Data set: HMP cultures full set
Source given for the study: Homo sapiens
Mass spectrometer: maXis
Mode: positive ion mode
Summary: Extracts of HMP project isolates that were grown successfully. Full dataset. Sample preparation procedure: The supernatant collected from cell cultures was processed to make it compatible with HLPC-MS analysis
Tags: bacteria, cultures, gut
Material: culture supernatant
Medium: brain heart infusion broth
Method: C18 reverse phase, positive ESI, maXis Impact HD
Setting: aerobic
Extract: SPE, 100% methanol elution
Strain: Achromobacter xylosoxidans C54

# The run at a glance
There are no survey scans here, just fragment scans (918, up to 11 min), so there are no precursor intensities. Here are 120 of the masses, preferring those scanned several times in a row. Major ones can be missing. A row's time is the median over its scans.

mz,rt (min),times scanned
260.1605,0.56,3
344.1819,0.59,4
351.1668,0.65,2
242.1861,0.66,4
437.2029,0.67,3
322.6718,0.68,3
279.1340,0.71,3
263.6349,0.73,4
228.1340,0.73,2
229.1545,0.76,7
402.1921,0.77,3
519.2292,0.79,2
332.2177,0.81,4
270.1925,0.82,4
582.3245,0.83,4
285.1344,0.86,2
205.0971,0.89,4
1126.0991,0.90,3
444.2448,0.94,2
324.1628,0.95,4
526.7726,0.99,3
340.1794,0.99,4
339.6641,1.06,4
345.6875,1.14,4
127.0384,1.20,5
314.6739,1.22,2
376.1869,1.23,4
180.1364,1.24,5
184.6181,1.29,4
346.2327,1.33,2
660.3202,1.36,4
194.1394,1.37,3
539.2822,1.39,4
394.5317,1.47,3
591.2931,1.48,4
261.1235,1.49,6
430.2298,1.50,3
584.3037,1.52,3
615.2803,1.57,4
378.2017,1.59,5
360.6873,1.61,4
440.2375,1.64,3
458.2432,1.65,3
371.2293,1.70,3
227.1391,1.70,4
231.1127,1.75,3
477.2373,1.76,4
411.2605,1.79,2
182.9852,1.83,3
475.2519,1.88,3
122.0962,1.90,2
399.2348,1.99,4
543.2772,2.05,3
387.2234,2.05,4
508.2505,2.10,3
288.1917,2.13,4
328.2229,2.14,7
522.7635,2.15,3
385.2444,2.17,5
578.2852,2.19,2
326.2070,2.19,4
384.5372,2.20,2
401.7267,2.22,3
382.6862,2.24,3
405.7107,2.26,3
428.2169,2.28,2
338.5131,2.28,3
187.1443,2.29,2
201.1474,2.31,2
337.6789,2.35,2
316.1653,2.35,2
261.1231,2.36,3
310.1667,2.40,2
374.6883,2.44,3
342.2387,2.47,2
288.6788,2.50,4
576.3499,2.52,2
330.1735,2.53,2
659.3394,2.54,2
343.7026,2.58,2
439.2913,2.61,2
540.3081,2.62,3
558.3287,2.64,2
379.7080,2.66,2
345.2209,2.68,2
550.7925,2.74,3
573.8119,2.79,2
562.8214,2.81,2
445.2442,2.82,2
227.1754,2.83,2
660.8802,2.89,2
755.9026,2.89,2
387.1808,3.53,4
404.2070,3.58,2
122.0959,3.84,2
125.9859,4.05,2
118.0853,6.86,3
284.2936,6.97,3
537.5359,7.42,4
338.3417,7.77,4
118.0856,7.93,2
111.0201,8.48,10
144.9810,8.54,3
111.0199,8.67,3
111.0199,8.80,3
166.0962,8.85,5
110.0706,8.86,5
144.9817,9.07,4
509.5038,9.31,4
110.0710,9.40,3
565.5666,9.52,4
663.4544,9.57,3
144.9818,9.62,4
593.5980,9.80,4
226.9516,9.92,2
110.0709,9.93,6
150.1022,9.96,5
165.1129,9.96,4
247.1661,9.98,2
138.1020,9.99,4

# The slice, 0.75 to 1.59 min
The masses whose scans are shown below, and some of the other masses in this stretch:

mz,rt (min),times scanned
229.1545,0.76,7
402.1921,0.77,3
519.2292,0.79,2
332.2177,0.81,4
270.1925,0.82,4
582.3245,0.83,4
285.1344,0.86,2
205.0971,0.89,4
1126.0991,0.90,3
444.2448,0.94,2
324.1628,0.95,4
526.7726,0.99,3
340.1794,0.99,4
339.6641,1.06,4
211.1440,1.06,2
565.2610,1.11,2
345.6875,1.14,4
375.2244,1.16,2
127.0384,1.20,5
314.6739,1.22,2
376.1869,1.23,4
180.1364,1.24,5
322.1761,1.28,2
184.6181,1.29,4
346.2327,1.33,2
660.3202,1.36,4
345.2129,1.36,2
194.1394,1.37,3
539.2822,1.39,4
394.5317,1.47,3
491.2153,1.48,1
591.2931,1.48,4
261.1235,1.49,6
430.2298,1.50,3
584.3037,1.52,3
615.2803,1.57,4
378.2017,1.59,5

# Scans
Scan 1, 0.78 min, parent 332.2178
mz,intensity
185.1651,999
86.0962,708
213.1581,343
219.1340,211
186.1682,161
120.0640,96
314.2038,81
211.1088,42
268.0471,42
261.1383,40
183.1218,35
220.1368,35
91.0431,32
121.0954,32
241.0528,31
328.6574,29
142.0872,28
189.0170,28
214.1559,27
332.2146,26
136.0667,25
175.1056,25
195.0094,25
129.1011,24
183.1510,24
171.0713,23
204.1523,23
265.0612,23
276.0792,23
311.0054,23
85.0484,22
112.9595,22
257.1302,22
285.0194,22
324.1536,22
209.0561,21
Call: Ion C15H30N3O5+, likely [M+H]+ of C15H29N3O5; structure open.
Candidates for C15H29N3O5 [M+H]+, with the chance of each:
  Ile-Val-Thr, CCC(C)C(N)C(=O)NC(C(=O)NC(C(=O)O)C(C)O)C(C)C (0.26)
  Leu-Val-Thr, CC(C)CC(N)C(=O)NC(C(=O)NC(C(=O)O)C(C)O)C(C)C (0.21)
  not listed (0.53)
Peak assignments:
  m/z 332.2146 C15H30N3O5+ (precursor)
  m/z 219.1340 C9H19N2O4+
  m/z 213.1581 C11H21N2O2+
  m/z 185.1651 C10H21N2O+
  m/z 120.0640 C4H10NO3+
  m/z 86.0962 C5H12N+

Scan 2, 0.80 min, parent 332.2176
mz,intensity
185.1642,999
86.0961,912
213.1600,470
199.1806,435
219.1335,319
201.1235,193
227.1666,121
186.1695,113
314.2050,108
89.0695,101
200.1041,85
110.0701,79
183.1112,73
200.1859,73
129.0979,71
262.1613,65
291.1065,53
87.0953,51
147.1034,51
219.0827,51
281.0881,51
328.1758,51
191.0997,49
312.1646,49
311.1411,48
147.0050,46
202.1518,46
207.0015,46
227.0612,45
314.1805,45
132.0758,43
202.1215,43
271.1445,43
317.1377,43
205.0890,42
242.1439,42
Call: Ion C15H30N3O5+, likely [M+H]+ of C15H29N3O5; structure open.
Candidates for C15H29N3O5 [M+H]+, with the chance of each:
  Ile-Val-Thr, CCC(C)C(N)C(=O)NC(C(=O)NC(C(=O)O)C(C)O)C(C)C (0.26)
  Leu-Val-Thr, CC(C)CC(N)C(=O)NC(C(=O)NC(C(=O)O)C(C)O)C(C)C (0.21)
  not listed (0.53)
Peak assignments:
  m/z 314.2050 C15H28N3O4+ loss of H2O
  m/z 219.1335 C9H19N2O4+
  m/z 213.1600 C11H21N2O2+
  m/z 202.1215 C13H16NO+
  m/z 201.1235 C9H17N2O3+
  m/z 199.1806 C11H23N2O+
  m/z 185.1642 C10H21N2O+
  m/z 183.1112 C9H15N2O2+
  m/z 132.0758 C4H10N3O2+
  m/z 110.0701 C5H8N3+
  m/z 89.0695 C3H9N2O+
  m/z 86.0961 C5H12N+

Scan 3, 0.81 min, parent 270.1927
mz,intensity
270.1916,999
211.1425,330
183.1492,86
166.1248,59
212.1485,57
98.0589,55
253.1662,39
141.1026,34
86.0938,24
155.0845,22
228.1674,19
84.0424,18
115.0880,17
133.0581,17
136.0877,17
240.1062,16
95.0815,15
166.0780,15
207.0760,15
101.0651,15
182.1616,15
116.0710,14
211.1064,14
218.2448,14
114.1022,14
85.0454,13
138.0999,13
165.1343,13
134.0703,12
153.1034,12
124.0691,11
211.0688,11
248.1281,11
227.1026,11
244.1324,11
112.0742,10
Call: Ion C12H24N5O2+, likely [M+H]+ of C12H23N5O2; structure open.
Candidates for C12H23N5O2 [M+H]+, with the chance of each:
  cyclo(L-Leu-Arg), CC(C)CC1NC(=O)C(CCCNC(=N)N)NC1=O (0.36)
  CCC(C)C1NC(=O)C(CCCNC(=N)N)NC1=O (in silico) (0.08)
  not listed (0.56)
Peak assignments:
  m/z 270.1916 C12H24N5O2+ (precursor)
  m/z 253.1662 C12H21N4O2+ loss of NH3
  m/z 211.1425 C11H19N2O2+ loss of CH5N3
  m/z 183.1492 C10H19N2O+ loss of C2H5N3O
  m/z 141.1026 C7H13N2O+
  m/z 116.0710 C5H10NO2+
  m/z 114.1022 C5H12N3+
  m/z 98.0589 C5H8NO+

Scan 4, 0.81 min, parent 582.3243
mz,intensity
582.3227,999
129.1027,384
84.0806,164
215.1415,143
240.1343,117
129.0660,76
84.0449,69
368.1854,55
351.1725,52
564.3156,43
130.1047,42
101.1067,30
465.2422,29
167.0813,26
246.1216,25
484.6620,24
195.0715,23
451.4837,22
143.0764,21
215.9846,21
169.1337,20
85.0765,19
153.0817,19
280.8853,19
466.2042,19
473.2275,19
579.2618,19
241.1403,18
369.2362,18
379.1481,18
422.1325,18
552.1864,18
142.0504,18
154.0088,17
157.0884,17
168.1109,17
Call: Ion C26H44N7O8+, likely [M+H]+ of C26H43N7O8; structure open.
Peak assignments:
  m/z 582.3227 C26H44N7O8+ (precursor)
  m/z 564.3156 C26H42N7O7+ loss of H2O
  m/z 466.2042 C19H28N7O7+
  m/z 465.2422 C21H33N6O6+
  m/z 379.1481 C18H23N2O7+
  m/z 368.1854 C11H26N7O7+
  m/z 351.1725 C14H27N2O8+
  m/z 240.1343 C11H18N3O3+
  m/z 215.1415 C15H19O+
  m/z 195.0715 C4H11N4O5+
  m/z 169.1337 C9H17N2O+
  m/z 167.0813 C8H11N2O2+
  m/z 142.0504 C6H8NO3+
  m/z 129.1027 C6H13N2O+
  m/z 129.0660 C5H9N2O2+
  m/z 101.1067 C5H13N2+
  m/z 85.0765 C4H9N2+
  m/z 84.0806 C5H10N+
  m/z 84.0449 C4H6NO+

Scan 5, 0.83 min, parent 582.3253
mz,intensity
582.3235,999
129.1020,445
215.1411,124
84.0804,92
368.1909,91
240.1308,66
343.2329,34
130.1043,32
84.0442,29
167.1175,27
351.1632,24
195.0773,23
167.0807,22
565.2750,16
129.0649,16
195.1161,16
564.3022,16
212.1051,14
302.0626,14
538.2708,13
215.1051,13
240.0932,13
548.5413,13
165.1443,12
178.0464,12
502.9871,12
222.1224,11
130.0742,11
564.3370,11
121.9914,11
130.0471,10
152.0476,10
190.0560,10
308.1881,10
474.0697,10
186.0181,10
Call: Ion C26H44N7O8+, likely [M+H]+ of C26H43N7O8; structure open.
Peak assignments:
  m/z 582.3235 C26H44N7O8+ (precursor)
  m/z 368.1909 C16H26N5O5+
  m/z 343.2329 C16H31N4O4+
  m/z 195.0773 C9H11N2O3+
  m/z 167.1175 C9H15N2O+
  m/z 167.0807 C8H11N2O2+
  m/z 129.1020 C6H13N2O+
  m/z 84.0804 C5H10N+
  m/z 84.0442 C4H6NO+

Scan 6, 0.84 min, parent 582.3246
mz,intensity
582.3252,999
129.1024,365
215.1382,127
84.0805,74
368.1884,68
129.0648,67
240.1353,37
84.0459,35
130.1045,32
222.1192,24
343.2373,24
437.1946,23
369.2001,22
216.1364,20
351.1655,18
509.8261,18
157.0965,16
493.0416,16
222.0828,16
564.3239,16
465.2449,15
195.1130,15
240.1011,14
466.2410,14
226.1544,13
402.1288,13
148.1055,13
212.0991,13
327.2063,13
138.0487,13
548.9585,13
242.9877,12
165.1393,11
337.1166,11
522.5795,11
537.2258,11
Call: Ion C26H44N7O8+, likely [M+H]+ of C26H43N7O8; structure open. Class: Polypeptides.
Peak assignments:
  m/z 582.3252 C26H44N7O8+ (precursor)
  m/z 369.2001 C18H29N2O6+
  m/z 368.1884 C11H26N7O7+
  m/z 351.1655 C16H23N4O5+
  m/z 343.2373 C21H31N2O2+
  m/z 222.1192 C6H16N5O4+
  m/z 222.0828 C5H12N5O5+
  m/z 215.1382 C10H19N2O3+
  m/z 195.1130 C10H15N2O2+
  m/z 157.0965 C7H13N2O2+
  m/z 129.1024 C6H13N2O+
  m/z 129.0648 C5H9N2O2+
  m/z 84.0805 C5H10N+

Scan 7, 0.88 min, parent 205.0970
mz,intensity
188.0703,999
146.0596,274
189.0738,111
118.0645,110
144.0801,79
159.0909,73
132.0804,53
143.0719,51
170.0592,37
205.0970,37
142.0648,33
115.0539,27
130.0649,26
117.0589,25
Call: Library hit: Tryptophan; C11H12N2O2; [M+H]+; NC(Cc1c[nH]c2ccccc12)C(=O)O. Alternative with the same formula: O=C(O)CNCc1c[nH]c2ccccc12.
Peak assignments:
  m/z 205.0970 C11H13N2O2+ (precursor)
  m/z 188.0703 C11H10NO2+ loss of NH3
  m/z 170.0592 C11H8NO+ loss of H2O + NH3
  m/z 159.0909 C10H11N2+ loss of CH2O2
  m/z 146.0596 C9H8NO+ loss of C2H5NO
  m/z 144.0801 C10H10N+ loss of CH3NO2
  m/z 142.0648 C10H8N+ loss of CH5NO2
  m/z 132.0804 C9H10N+ loss of C2H3NO2
  m/z 130.0649 C9H8N+ loss of C2H5NO2
  m/z 118.0645 C8H8N+ loss of C3H5NO2
  m/z 115.0539 C9H7+ loss of C2H6N2O2

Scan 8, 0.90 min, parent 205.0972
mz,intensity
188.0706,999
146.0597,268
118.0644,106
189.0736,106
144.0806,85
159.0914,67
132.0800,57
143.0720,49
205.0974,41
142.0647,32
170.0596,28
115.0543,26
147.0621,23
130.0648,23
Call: [M+H]+, C11H12N2O2, c1cccc2c(CC(N)C(=O)O)c[nH]c12, Tryptophan [level 2] The spectrum does not separate it from O=C(O)CNCc1c[nH]c2ccccc12.
Peak assignments:
  m/z 205.0974 C11H13N2O2+ (precursor)
  m/z 188.0706 C11H10NO2+ loss of NH3
  m/z 170.0596 C11H8NO+ loss of H2O + NH3
  m/z 159.0914 C10H11N2+ loss of CH2O2
  m/z 146.0597 C9H8NO+ loss of C2H5NO
  m/z 144.0806 C10H10N+ loss of CH3NO2
  m/z 142.0647 C10H8N+ loss of CH5NO2
  m/z 132.0800 C9H10N+ loss of C2H3NO2
  m/z 130.0648 C9H8N+ loss of C2H5NO2
  m/z 118.0644 C8H8N+ loss of C3H5NO2
  m/z 115.0543 C9H7+ loss of C2H6N2O2

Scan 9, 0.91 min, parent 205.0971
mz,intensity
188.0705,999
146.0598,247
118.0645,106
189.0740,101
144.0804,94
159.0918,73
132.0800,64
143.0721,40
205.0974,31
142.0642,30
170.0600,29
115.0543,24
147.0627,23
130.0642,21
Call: [M+H]+ of Tryptophan (C11H12N2O2); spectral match. NC(Cc1c[nH]c2ccccc12)C(=O)O Alternative with the same formula: O=C(O)CNCc1c[nH]c2ccccc12.
Peak assignments:
  m/z 205.0974 C11H13N2O2+ (precursor)
  m/z 188.0705 C11H10NO2+ loss of NH3
  m/z 170.0600 C11H8NO+ loss of H2O + NH3
  m/z 159.0918 C10H11N2+ loss of CH2O2
  m/z 146.0598 C9H8NO+ loss of C2H5NO
  m/z 144.0804 C10H10N+ loss of CH3NO2
  m/z 142.0642 C10H8N+ loss of CH5NO2
  m/z 132.0800 C9H10N+ loss of C2H3NO2
  m/z 130.0642 C9H8N+ loss of C2H5NO2
  m/z 118.0645 C8H8N+ loss of C3H5NO2
  m/z 115.0543 C9H7+ loss of C2H6N2O2

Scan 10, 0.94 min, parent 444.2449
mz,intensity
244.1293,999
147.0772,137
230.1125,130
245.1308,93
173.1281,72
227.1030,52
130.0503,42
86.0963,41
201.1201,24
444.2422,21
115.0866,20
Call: Ion C19H34N5O7+, likely [M+H]+ of C19H33N5O7; structure open.
Candidates for C19H33N5O7 [M+H]+, with the chance of each:
  CCC(C)C(NC(=O)C(N)CO)C(=O)N1CCCC1C(=O)NC(CCC(N)=O)C(=O)O (in silico) (0.13)
  CC(C)CC(NC(=O)C(N)CO)C(=O)N1CCCC1C(=O)NC(CCC(N)=O)C(=O)O (in silico) (0.06)
  not listed (0.81)
Peak assignments:
  m/z 444.2422 C19H34N5O7+ (precursor)
  m/z 244.1293 C10H18N3O4+
  m/z 230.1125 C9H16N3O4+
  m/z 227.1030 C10H15N2O4+
  m/z 173.1281 C8H17N2O2+
  m/z 147.0772 C5H11N2O3+
  m/z 130.0503 C5H8NO3+
  m/z 86.0963 C5H12N+

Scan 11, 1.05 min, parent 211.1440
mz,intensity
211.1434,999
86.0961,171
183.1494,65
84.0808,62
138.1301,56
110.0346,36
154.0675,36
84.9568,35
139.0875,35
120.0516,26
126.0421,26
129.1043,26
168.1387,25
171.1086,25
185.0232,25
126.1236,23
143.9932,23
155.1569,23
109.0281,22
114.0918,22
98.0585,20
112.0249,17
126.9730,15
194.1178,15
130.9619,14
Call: Composition C11H19N2O2+; not identified further.
Candidates for C11H18N2O2 [M+H]+, with the chance of each:
  Cyclo(proline-leucine), CC(C)CC1NC(=O)C2CCCN2C1=O (0.07)
  CCCCC1NC(=O)C2CCCN2C1=O (0.05)
  not listed (0.88)
Peak assignments:
  m/z 211.1434 C11H19N2O2+ (precursor)
  m/z 194.1178 C11H16NO2+ loss of NH3
  m/z 183.1494 C10H19N2O+ loss of CO
  m/z 168.1387 C10H18NO+ loss of HNCO
  m/z 126.0421 C5H6N2O2+•
  m/z 114.0918 C6H12NO+ loss of C5H7NO
  m/z 109.0281 C6H5O2+
  m/z 98.0585 C5H8NO+
  m/z 86.0961 C5H12N+
  m/z 84.0808 C5H10N+

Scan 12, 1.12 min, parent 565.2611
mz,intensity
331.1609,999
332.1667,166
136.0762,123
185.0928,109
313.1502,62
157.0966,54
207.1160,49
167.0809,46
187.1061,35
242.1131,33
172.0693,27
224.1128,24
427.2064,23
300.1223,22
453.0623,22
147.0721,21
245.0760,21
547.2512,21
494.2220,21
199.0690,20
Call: Ion C25H37N6O9+, likely [M+H]+ of C25H36N6O9; structure open.
Candidates for C25H36N6O9 [M+H]+, with the chance of each:
  CC(N)C(=O)NC(Cc1ccc(O)cc1)C(=O)N1CCCC1C(=O)NC(CO)C(=O)NCC(=O)NC(C)C(=O)O (in silico) (0.10)
  CC(NC(=O)CNC(=O)C(CO)NC(=O)C1CCCN1C(=O)C(C)NC(=O)C(N)Cc1ccc(O)cc1)C(=O)O (in silico) (0.03)
  not listed (0.87)
Peak assignments:
  m/z 331.1609 C13H23N4O6+
  m/z 207.1160 C16H15+
  m/z 185.0928 C8H13N2O3+
  m/z 167.0809 C8H11N2O2+
  m/z 157.0966 C7H13N2O2+
  m/z 136.0762 C8H10NO+

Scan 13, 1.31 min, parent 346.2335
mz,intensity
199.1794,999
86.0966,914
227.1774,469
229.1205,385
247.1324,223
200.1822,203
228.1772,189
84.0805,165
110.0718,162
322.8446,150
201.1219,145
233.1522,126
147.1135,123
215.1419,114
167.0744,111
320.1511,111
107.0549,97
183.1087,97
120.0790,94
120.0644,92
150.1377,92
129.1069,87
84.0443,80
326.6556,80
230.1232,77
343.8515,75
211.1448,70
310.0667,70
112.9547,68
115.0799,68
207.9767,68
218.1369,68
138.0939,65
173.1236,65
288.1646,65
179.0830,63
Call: Ion C16H32N3O5+, likely [M+H]+ of C16H31N3O5; structure open.
Peak assignments:
  m/z 233.1522 C15H21O2+
  m/z 218.1369 C10H20NO4+
  m/z 215.1419 C15H19O+
  m/z 211.1448 C11H19N2O2+
  m/z 201.1219 C9H17N2O3+
  m/z 199.1794 C11H23N2O+
  m/z 147.1135 C6H15N2O2+
  m/z 120.0644 C4H10NO3+
  m/z 110.0718 C5H8N3+
  m/z 86.0966 C5H12N+
  m/z 84.0805 C5H10N+
  m/z 84.0443 C4H6NO+

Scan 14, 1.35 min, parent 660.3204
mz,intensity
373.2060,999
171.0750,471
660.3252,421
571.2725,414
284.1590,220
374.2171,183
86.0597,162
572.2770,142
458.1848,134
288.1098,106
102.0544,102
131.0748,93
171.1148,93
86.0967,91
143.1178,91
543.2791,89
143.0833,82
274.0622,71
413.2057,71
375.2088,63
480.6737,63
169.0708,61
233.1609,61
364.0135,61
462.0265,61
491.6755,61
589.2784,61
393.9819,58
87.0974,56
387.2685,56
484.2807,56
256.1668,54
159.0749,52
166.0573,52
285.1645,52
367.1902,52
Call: Ion C27H46N7O12+, likely [M+H]+ of C27H45N7O12; structure open.
Peak assignments:
  m/z 660.3252 C27H46N7O12+ (precursor)
  m/z 589.2784 C24H41N6O11+ loss of C3H5NO
  m/z 571.2725 C24H39N6O10+ loss of C3H7NO2
  m/z 387.2685 C17H35N6O4+
  m/z 367.1902 C12H27N6O7+
  m/z 364.0135 C7H6N7O11+
  m/z 233.1609 C9H21N4O3+
  m/z 171.0750 C7H11N2O3+
  m/z 143.1178 C7H15N2O+
  m/z 102.0544 C4H8NO2+
  m/z 86.0967 C5H12N+
  m/z 86.0597 C4H8NO+

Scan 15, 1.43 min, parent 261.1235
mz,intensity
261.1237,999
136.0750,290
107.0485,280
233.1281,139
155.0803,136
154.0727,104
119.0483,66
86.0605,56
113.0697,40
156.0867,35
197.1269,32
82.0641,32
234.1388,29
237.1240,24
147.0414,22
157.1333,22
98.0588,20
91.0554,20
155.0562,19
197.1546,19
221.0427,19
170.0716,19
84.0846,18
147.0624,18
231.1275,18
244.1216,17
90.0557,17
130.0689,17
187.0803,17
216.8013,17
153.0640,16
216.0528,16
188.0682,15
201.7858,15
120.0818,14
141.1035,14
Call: cyclo(tyrosyl-prolyl), O=C1NC(Cc2ccc(O)cc2)C(=O)N2CCCC12 or a close isomer (C14H16N2O3, [M+H]+).
Peak assignments:
  m/z 261.1237 C14H17N2O3+ (precursor)
  m/z 233.1281 C13H17N2O2+ loss of CO
  m/z 155.0803 C7H11N2O2+
  m/z 154.0727 C7H10N2O2+•
  m/z 136.0750 C8H10NO+
  m/z 119.0483 C8H7O+
  m/z 113.0697 C5H9N2O+
  m/z 107.0485 C7H7O+
  m/z 98.0588 C5H8NO+
  m/z 90.0557 C3H8NO2+
  m/z 86.0605 C4H8NO+
  m/z 82.0641 C5H8N+

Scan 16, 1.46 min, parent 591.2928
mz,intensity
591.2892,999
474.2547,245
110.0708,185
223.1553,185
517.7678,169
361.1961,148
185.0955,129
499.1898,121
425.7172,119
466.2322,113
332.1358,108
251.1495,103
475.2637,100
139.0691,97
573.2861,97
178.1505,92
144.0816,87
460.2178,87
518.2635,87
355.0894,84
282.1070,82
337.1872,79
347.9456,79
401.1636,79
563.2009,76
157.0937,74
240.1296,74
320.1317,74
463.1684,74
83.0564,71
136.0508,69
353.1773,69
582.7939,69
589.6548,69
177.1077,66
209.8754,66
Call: Formula C29H35FN10O3 ([M+H]+), rings plus double bonds: 17. No structure assigned.
Peak assignments:
  m/z 591.2892 C29H36FN10O3+ (precursor)
  m/z 573.2861 C29H34FN10O2+ loss of H2O
  m/z 474.2547 C25H29FN9+
  m/z 355.0894 C22H12FN2O2+
  m/z 144.0816 C7H11FNO+
  m/z 110.0708 C5H8N3+

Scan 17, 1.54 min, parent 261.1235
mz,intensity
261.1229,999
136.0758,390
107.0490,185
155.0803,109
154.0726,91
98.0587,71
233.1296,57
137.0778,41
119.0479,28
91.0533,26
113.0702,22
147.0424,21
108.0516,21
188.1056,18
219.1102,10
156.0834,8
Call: Level 3: C14H16N2O3 | [M+H]+ | cyclo(tyrosyl-prolyl) or isomer | O=C1C(Cc2ccc(O)cc2)N=C(O)C2CCCN12.
Peak assignments:
  m/z 261.1229 C14H17N2O3+ (precursor)
  m/z 188.1056 C12H14NO+ loss of C2H3NO2
  m/z 155.0803 C7H11N2O2+
  m/z 154.0726 C7H10N2O2+•
  m/z 147.0424 C9H7O2+
  m/z 136.0758 C8H10NO+
  m/z 119.0479 C8H7O+
  m/z 113.0702 C5H9N2O+
  m/z 107.0490 C7H7O+
  m/z 98.0587 C5H8NO+
  m/z 91.0533 C7H7+

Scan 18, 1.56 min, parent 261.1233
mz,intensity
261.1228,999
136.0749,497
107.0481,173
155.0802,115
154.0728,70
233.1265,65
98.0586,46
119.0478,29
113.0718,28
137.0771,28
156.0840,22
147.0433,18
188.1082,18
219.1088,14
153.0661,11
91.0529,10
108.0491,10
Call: Tentative: cyclo(tyrosyl-prolyl) (C14H16N2O3, [M+H]+), O=C1C(Cc2ccc(O)cc2)N=C(O)C2CCCN12, or a close isomer.
Peak assignments:
  m/z 261.1228 C14H17N2O3+ (precursor)
  m/z 233.1265 C13H17N2O2+ loss of CO
  m/z 155.0802 C7H11N2O2+
  m/z 154.0728 C7H10N2O2+•
  m/z 147.0433 C9H7O2+
  m/z 136.0749 C8H10NO+
  m/z 119.0478 C8H7O+
  m/z 113.0718 C5H9N2O+
  m/z 107.0481 C7H7O+
  m/z 98.0586 C5H8NO+

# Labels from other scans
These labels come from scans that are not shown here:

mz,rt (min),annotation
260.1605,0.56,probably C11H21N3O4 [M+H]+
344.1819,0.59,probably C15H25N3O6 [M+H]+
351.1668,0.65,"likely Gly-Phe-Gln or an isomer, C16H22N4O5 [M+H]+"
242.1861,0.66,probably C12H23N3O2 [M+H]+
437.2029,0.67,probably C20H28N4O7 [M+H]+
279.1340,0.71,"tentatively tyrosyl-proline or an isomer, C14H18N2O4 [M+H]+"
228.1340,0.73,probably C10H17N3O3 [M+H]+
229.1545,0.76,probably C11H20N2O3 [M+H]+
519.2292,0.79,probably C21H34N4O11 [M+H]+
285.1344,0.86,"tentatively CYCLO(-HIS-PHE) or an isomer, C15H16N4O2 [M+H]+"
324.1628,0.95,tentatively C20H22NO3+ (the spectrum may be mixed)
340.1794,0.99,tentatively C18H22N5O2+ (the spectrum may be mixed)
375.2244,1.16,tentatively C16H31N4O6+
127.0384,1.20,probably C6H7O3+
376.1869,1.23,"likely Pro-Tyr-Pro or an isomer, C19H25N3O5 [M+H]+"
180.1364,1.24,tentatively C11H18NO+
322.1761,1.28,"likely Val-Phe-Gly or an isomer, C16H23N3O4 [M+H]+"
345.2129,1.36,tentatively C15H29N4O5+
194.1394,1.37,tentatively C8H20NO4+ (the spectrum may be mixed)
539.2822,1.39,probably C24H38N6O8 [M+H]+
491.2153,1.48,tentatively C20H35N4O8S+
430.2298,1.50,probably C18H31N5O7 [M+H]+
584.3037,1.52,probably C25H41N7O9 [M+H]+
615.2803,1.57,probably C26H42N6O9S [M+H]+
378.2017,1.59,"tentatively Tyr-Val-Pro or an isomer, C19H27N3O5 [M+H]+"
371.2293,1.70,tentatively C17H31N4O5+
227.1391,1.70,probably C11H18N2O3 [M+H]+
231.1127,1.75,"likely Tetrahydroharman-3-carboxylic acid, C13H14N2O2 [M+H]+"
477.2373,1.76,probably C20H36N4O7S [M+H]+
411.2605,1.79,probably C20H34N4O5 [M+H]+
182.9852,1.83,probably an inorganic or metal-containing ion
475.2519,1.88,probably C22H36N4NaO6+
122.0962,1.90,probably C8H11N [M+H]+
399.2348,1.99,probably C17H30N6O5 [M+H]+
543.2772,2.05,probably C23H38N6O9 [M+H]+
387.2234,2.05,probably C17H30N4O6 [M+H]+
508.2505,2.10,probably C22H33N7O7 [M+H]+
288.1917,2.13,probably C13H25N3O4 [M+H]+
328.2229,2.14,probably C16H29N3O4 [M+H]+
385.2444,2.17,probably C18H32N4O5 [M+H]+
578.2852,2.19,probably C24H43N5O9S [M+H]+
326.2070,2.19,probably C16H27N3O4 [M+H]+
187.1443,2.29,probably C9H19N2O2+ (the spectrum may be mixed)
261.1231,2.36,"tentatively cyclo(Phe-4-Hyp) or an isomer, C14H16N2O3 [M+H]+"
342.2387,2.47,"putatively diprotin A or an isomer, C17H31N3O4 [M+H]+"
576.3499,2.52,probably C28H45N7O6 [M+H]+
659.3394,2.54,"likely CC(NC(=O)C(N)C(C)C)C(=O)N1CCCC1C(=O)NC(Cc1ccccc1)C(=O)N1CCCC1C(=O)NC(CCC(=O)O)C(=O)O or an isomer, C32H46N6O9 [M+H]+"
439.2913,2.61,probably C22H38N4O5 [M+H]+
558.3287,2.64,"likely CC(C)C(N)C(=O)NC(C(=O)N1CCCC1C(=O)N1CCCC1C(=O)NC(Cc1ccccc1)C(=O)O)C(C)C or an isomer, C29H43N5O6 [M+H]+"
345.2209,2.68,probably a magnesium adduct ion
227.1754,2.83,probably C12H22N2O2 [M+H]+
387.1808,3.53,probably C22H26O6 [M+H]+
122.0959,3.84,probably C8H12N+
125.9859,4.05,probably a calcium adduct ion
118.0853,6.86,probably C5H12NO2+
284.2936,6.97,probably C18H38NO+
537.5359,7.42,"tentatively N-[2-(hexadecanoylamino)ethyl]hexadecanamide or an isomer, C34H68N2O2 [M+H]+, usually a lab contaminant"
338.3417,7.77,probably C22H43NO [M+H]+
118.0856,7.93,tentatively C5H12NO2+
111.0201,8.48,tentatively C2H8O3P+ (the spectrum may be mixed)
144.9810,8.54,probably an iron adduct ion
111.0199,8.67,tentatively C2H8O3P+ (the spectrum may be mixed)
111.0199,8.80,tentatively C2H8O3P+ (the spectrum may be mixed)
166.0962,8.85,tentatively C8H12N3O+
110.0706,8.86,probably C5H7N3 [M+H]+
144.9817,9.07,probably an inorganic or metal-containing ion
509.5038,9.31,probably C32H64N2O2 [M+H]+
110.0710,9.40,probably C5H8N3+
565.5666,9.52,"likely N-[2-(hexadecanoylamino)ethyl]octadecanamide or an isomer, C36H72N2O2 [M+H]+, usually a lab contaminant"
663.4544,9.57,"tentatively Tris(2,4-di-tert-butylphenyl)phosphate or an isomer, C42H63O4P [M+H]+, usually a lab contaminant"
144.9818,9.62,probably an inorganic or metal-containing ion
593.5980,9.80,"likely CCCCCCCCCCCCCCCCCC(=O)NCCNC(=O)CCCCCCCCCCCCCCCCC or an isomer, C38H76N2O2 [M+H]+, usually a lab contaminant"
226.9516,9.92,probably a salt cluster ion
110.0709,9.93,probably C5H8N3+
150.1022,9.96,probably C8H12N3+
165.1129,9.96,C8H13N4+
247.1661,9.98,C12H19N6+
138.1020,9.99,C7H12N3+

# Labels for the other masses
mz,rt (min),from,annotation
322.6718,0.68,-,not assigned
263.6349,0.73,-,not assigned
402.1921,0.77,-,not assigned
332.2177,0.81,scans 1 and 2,probably C15H29N3O5 [M+H]+
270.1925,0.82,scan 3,probably C12H23N5O2 [M+H]+
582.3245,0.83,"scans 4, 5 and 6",probably C26H43N7O8 [M+H]+
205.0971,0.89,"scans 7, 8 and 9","putatively Tryptophan or an isomer, C11H12N2O2 [M+H]+"
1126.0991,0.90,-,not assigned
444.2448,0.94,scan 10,probably C19H33N5O7 [M+H]+
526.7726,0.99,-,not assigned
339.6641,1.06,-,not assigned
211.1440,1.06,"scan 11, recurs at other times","C11H19N2O2+ (perhaps background, or a peak's tail)"
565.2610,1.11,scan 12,probably C25H36N6O9 [M+H]+
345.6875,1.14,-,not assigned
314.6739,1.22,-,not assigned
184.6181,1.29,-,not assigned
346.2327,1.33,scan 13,probably C16H31N3O5 [M+H]+
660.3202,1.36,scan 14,probably C27H45N7O12 [M+H]+
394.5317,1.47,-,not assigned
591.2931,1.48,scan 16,probably C29H35FN10O3 [M+H]+
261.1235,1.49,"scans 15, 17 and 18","cyclo(tyrosyl-prolyl) or an isomer, C14H16N2O3 [M+H]+"
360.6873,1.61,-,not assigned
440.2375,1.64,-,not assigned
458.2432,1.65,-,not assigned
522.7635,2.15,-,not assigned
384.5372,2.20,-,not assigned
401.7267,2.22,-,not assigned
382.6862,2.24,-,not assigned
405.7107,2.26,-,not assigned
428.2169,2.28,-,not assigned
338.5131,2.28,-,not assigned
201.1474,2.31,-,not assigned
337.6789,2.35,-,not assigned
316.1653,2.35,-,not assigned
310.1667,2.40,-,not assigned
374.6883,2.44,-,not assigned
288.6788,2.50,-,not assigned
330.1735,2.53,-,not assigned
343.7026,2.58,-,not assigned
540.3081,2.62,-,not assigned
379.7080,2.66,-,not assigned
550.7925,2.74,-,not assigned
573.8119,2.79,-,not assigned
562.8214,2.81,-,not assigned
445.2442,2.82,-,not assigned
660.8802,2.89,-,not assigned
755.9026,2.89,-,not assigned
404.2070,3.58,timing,probably [M+NH4]+ of the molecule that gives 387.1808 (C22H26O6)

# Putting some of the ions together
- At 3.53 min, 2 masses probably come from one molecule, C22H26O6: 387.1808 [M+H]+ and 404.2070 [M+NH4]+.